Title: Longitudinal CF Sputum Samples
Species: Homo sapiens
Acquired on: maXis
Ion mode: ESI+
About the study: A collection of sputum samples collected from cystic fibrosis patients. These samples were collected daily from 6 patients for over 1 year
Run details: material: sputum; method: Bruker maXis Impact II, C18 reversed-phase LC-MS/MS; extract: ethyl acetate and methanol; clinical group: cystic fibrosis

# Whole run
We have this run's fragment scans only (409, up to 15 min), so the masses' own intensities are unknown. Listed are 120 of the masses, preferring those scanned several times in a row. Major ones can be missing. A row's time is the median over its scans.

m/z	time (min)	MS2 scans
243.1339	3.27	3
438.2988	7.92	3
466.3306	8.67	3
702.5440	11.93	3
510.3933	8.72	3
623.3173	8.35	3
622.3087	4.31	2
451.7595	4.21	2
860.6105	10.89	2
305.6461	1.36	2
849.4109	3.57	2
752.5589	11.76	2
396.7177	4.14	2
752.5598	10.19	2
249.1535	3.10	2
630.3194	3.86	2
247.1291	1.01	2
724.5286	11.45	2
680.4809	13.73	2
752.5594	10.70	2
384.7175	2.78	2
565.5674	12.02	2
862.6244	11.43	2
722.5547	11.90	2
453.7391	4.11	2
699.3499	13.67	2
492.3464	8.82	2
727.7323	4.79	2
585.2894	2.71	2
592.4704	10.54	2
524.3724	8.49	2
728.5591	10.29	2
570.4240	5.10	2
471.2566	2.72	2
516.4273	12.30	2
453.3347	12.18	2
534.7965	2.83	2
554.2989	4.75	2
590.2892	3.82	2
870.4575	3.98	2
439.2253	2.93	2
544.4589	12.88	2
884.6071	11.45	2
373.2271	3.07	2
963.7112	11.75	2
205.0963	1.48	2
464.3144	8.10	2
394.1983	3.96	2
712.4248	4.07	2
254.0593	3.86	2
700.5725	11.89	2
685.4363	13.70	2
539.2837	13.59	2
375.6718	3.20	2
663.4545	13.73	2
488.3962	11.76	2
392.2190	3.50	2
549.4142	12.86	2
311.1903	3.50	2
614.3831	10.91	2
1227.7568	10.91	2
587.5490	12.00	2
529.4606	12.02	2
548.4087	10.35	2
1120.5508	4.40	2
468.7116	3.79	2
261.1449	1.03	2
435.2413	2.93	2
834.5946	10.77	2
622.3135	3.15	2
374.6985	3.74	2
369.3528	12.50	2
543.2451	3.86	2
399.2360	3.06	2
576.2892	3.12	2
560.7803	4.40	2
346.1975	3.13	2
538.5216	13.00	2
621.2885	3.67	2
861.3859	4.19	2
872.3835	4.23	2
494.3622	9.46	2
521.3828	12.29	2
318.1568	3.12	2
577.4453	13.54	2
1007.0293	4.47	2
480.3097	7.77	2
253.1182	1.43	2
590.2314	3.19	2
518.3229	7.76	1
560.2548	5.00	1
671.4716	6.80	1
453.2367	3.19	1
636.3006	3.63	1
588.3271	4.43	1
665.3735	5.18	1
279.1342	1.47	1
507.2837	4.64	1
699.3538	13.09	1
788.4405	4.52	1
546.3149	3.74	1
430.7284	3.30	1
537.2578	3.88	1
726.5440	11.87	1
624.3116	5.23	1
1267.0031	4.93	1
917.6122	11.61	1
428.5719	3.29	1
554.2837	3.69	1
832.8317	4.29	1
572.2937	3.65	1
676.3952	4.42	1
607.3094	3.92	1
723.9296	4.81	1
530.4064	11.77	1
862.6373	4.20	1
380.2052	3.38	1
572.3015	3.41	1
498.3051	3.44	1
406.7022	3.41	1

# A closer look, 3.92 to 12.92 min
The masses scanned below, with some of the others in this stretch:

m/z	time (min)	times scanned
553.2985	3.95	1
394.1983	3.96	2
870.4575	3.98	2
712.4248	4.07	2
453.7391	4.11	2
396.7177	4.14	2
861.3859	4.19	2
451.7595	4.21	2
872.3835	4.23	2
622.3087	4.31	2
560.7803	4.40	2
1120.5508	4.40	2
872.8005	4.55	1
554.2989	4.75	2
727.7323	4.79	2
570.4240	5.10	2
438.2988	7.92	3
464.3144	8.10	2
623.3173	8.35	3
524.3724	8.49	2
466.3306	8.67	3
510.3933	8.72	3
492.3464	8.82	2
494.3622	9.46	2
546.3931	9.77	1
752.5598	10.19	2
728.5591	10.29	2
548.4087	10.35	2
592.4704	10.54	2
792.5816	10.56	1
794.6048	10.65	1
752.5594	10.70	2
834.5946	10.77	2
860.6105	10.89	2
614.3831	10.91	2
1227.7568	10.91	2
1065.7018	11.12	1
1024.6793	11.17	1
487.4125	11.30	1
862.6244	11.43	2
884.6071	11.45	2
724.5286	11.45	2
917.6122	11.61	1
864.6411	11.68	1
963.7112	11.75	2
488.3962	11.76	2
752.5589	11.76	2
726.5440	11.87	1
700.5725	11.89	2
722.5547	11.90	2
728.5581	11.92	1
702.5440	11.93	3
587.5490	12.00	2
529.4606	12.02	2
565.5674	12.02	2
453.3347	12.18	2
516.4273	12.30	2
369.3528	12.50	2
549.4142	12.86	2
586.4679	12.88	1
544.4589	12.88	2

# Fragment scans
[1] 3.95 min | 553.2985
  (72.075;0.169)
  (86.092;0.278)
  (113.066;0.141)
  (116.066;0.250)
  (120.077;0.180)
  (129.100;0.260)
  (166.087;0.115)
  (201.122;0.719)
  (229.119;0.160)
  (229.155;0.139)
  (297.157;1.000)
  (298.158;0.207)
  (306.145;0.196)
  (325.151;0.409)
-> Fragments with one fitting formula: 166.087 C9H12NO2+.

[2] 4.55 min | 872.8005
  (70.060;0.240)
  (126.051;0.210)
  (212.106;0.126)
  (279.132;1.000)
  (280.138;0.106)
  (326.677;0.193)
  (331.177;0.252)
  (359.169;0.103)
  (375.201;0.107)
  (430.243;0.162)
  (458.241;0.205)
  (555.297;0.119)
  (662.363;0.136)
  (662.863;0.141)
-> Unassigned.

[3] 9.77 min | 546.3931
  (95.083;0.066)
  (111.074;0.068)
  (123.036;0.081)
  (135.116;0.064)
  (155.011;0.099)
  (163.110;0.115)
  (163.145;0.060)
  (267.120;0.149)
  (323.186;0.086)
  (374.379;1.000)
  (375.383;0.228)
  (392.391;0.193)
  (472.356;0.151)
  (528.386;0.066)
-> Fragments with one fitting formula: 135.116 C10H15+. Formula candidates: C27H58NNaO6P+ 0.25.

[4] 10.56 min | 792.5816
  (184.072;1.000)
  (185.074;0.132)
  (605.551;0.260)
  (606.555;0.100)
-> Ion formula probably C42H83NO10P+. A better scan would help confirm this.

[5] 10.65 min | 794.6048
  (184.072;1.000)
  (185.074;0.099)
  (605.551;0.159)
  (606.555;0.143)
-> Composition C46H85NO7P+; not identified further. A better scan would help confirm this.

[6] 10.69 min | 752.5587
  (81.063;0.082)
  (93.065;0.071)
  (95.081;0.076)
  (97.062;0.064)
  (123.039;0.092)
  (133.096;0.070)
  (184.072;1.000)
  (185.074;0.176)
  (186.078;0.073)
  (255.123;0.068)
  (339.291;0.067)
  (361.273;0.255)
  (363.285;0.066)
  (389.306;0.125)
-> Composition C43H79NO7P+; not identified further. A better scan would help confirm this.

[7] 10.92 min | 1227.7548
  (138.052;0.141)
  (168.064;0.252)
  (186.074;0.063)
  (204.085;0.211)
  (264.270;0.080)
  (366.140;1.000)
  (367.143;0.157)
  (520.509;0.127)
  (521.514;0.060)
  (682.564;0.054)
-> [M+H]+ of C60H110N2O23; a weak lead is CCCCCCCCCCCCCC=CC(O)C(COC1OC(CO)C(OC2OC(CO)C(OC3OC(CO)C(O)C(O)C3NC(C)=O)C(OC3OC(CO)C(O)C(O)C3O)C2O)C(O)C1O)NC(=O)CCCCCCCCCCCCCCC or something close to it. (p = 0.52).
Peak formulas, by exact mass: m/z 366.140 C14H24NO10+ | m/z 264.270 C18H34N+

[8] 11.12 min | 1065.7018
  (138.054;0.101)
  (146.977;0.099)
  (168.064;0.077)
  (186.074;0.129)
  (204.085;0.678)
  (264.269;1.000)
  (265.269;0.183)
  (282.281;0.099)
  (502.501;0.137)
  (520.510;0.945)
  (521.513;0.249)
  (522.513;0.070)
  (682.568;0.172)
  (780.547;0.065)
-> Ion formula probably C54H101N2O18+. This ion alone may not settle the call.

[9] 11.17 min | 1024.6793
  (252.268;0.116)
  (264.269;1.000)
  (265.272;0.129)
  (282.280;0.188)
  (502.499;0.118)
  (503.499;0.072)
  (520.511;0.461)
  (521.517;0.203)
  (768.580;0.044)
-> Ion C52H98NO18+, likely [M+H]+ of C52H97NO18; structure open. (p = 0.97). Class: Sphingolipids.
Peak formulas, by exact mass: m/z 768.580 C40H82NO12+ | m/z 502.499 C34H64NO+ | m/z 282.280 C18H36NO+ | m/z 264.269 C18H34N+ | m/z 252.268 C17H34N+
Possible structures for C52H97NO18 [M+H]+ (probability): CCCCCCCCCCCCCC=CC(O)C(COC1OC(CO)C(OC2OC(CO)C(OC3OC(CO)C(O)C(O)C3O)C(O)C2O)C(O)C1O)NC(=O)CCCCCCCCCCCCCCC (20%) | iGb3Cer d18:1/16:0, CCCCCCCCCCCCCC=CC(O)C(COC1OC(CO)C(OC2OC(CO)C(O)C(OC3OC(CO)C(O)C(O)C3O)C2O)C(O)C1O)NC(=O)CCCCCCCCCCCCCCC (10%) | CCCCCCCCCCCCCC=CC(O)C(COC1OC(COC2OC(COC3OC(CO)C(O)C(O)C3O)C(O)C(O)C2O)C(O)C(O)C1O)NC(=O)CCCCCCCCCCCCCCC (6%) | none of these (64%)

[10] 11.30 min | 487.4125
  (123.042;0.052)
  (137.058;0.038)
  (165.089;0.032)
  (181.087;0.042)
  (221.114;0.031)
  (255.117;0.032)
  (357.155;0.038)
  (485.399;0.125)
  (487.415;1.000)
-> Formula candidates: C30H56NaO3+ 0.09.

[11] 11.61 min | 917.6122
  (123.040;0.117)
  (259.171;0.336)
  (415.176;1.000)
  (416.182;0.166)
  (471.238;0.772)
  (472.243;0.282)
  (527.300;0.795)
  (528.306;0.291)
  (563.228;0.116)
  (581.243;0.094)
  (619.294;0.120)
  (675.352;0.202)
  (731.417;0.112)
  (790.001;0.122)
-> Ion formula probably C56H85O10+. (p = 0.58).
Peak formulas, by exact mass: m/z 731.417 C44H59O9+ | m/z 675.352 C40H51O9+ | m/z 563.228 C32H35O9+ | m/z 527.300 C31H43O7+ | m/z 471.238 C27H35O7+ | m/z 415.176 C23H27O7+ | m/z 259.171 C17H23O2+
Possible structures for C56H84O10 [M+H]+ (probability): CC(C)(C)c1cc(CCC(=O)OCC(CO)(COC(=O)CCc2cc(C(C)(C)C)c(O)c(C(C)(C)C)c2)COC(=O)CCc2cc(C(C)(C)C)c(O)c(C(C)(C)C)c2)cc(C(C)(C)C)c1O (39%) | none of these (61%)

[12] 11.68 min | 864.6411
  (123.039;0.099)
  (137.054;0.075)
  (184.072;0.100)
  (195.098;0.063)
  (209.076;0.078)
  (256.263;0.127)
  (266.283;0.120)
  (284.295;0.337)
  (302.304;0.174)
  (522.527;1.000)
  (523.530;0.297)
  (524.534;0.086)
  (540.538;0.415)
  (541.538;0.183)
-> A weak lead: Hex2Cer 34:0;O2, C46H89NO13, [M+H]+. (p = 0.53).
Peak formulas, by exact mass: m/z 540.538 C34H70NO3+ | m/z 522.527 C34H68NO2+ | m/z 302.304 C18H40NO2+ | m/z 284.295 C18H38NO+ | m/z 266.283 C18H36N+ | m/z 256.263 C16H34NO+

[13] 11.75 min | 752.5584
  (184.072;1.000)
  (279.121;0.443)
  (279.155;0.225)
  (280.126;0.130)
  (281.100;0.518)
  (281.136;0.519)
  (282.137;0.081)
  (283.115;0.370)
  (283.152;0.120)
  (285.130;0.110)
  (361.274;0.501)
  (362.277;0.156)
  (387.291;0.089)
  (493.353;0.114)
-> Ion formula probably C43H79NO7P+.

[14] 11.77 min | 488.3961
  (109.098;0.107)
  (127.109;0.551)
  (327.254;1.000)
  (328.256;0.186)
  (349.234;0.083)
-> Ion formula probably C27H54NO6+.
Peak formulas, by exact mass: m/z 327.254 C19H35O4+

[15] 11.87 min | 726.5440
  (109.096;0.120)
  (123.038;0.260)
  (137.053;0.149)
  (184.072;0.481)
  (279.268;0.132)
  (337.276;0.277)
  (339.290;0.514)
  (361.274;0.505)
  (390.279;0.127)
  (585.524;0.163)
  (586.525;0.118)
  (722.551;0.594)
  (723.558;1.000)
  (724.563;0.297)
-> Composition C41H77NO7P+; not identified further. A better scan would help confirm this.

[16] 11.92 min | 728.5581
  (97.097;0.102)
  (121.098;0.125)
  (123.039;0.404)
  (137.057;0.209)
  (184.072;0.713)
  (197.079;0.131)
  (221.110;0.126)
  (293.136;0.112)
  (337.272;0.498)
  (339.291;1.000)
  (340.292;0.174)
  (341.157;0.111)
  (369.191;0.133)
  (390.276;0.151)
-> Ion formula probably C41H79NO7P+. (p = 0.59). Class: Glycerophospholipids.
Peak formulas, by exact mass: m/z 390.276 C20H41NO4P+ | m/z 337.272 C21H37O3+ | m/z 184.072 C5H15NO4P+

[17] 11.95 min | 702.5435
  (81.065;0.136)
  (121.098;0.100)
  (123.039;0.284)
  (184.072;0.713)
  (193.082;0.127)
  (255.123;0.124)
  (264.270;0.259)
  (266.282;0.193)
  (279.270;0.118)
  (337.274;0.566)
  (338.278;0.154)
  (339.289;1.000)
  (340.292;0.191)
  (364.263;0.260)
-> Composition C39H77NO7P+; not identified further.

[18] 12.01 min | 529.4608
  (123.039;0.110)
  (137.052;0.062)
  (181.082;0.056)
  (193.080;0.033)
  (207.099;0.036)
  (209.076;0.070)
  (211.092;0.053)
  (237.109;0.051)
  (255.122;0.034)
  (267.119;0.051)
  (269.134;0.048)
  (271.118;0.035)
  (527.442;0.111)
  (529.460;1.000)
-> Ion formula probably C33H62NaO3+. This ion alone may not settle the call.

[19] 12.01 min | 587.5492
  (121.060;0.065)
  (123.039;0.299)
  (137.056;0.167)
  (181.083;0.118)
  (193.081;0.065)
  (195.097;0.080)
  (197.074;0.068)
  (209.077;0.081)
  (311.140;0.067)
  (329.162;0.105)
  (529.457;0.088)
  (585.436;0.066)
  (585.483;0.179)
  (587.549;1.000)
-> Ion formula probably C36H72N2NaO2+. This ion alone may not settle the call.

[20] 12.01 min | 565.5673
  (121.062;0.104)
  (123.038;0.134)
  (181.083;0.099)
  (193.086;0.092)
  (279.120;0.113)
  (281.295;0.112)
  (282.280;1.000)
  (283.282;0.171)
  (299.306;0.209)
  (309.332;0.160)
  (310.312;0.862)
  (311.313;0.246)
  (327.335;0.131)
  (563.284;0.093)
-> Ion formula probably C36H73N2O2+. (p = 0.80).
Peak formulas, by exact mass: m/z 310.312 C20H40NO+ | m/z 299.306 C18H39N2O+ | m/z 282.280 C18H36NO+ | m/z 281.295 C18H37N2+
Possible structures for C36H72N2O2 [M+H]+ (probability): N-[2-(hexadecanoylamino)ethyl]octadecanamide, CCCCCCCCCCCCCCCCCC(=O)NCCNC(=O)CCCCCCCCCCCCCCC (23%) | N-[4-(hexadecanoylamino)butyl]hexadecanamide, CCCCCCCCCCCCCCCC(=O)NCCCCNC(=O)CCCCCCCCCCCCCCC (10%) | none of these (67%)

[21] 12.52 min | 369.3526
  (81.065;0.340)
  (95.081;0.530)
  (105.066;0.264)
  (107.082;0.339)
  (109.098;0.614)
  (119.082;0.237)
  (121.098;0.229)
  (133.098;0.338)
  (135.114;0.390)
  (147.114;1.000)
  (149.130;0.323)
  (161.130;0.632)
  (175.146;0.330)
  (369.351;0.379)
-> Composition C27H45+; not identified further. Some main peaks are unassigned, so the spectrum may be mixed.

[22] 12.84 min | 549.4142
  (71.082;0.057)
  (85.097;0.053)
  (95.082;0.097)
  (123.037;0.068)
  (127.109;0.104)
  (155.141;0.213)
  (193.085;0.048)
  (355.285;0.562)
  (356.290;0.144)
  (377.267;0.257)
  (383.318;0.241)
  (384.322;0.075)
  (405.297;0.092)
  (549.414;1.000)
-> Ion formula probably C31H58NaO6+.
Peak formulas, by exact mass: m/z 549.414 C31H58NaO6+ (precursor) | m/z 405.297 C23H42NaO4+ | m/z 383.318 C23H43O4+ | m/z 377.267 C21H38NaO4+ | m/z 355.285 C21H39O4+ | m/z 193.085 C9H14NaO3+

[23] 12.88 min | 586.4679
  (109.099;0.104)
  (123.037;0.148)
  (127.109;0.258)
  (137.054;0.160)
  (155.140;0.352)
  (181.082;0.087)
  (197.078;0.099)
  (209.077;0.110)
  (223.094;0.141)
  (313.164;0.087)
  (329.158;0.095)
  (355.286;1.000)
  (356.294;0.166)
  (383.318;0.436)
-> Composition C33H64NO7+; not identified further.

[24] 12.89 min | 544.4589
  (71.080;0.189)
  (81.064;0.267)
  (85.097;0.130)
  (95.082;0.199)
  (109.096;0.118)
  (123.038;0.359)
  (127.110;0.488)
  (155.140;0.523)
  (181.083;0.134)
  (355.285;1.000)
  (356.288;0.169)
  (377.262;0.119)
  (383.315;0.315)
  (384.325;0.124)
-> Ion C31H62NO6+, likely [M+NH4]+ of C31H58O6; structure open. Some main peaks are unassigned, so the spectrum may be mixed.

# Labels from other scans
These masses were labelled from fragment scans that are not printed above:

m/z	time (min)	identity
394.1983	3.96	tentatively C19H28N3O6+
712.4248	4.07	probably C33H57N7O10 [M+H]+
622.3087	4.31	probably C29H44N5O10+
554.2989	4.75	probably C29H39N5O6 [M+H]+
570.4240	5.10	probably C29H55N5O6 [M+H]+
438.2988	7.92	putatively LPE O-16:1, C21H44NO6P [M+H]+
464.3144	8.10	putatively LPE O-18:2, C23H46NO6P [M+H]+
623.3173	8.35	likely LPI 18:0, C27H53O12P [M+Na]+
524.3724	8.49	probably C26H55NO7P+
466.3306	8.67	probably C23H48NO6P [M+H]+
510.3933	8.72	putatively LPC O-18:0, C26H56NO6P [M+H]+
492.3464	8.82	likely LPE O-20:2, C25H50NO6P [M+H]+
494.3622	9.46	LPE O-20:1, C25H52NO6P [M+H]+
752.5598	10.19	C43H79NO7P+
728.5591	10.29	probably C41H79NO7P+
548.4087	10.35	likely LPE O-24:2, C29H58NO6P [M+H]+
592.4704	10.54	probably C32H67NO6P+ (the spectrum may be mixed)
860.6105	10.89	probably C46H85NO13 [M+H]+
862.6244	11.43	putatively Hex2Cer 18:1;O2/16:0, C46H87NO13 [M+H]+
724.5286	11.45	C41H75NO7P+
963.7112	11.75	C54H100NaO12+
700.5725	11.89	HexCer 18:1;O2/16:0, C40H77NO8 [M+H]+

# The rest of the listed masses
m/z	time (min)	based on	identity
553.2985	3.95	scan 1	not assigned
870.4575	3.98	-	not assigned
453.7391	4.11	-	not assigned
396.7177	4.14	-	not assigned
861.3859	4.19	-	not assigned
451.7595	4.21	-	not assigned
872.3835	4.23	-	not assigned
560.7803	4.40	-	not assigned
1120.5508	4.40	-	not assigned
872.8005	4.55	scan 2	not assigned
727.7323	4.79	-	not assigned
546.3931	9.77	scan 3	not assigned
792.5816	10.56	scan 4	tentatively C42H83NO10P+
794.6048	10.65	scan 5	probably C46H85NO7P+
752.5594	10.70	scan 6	probably C43H79NO7P+
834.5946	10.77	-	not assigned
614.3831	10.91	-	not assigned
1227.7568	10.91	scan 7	tentatively CCCCCCCCCCCCCC=CC(O)C(COC1OC(CO)C(OC2OC(CO)C(OC3OC(CO)C(O)C(O)C3NC(C)=O)C(OC3OC(CO)C(O)C(O)C3O)C2O)C(O)C1O)NC(=O)CCCCCCCCCCCCCCC or an isomer, C60H110N2O23 [M+H]+
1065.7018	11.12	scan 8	tentatively C54H101N2O18+
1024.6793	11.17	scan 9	probably C52H97NO18 [M+H]+
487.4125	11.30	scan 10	not assigned
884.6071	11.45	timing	probably [M+Na]+ of the molecule that gives 862.6244 (putatively Hex2Cer 18:1;O2/16:0)
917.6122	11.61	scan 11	tentatively C56H85O10+
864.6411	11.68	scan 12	tentatively Hex2Cer 34:0;O2, C46H89NO13 [M+H]+
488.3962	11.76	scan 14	tentatively C27H54NO6+
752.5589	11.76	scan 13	tentatively C43H79NO7P+
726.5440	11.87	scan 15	probably C41H77NO7P+
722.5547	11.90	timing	probably [M+Na]+ of the molecule that gives 700.5725 (HexCer 18:1;O2/16:0)
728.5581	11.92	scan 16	tentatively C41H79NO7P+
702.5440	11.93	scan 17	probably C39H77NO7P+
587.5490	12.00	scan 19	tentatively C36H72N2NaO2+
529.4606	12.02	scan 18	tentatively C33H62NaO3+
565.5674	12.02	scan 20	tentatively C36H73N2O2+
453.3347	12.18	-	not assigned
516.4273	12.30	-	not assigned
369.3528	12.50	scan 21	probably C27H45+ (the spectrum may be mixed)
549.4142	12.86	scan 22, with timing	probably [M+Na]+ of the molecule that gives 544.4589 (C31H58O6)
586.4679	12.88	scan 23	probably C33H64NO7+
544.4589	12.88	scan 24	probably C31H58O6 [M+NH4]+ (the spectrum may be mixed)

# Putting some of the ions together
- At 11.43 min, 2 masses probably come from one molecule, putatively Hex2Cer 18:1;O2/16:0 (C46H87NO13): 862.6244 [M+H]+ and 884.6071 [M+Na]+.
- At 11.89 min, 2 masses probably come from one molecule, HexCer 18:1;O2/16:0 (C40H77NO8): 700.5725 [M+H]+ and 722.5547 [M+Na]+.
- At 12.88 min, 2 masses probably come from one molecule, C31H58O6: 544.4589 [M+NH4]+ and 549.4142 [M+Na]+.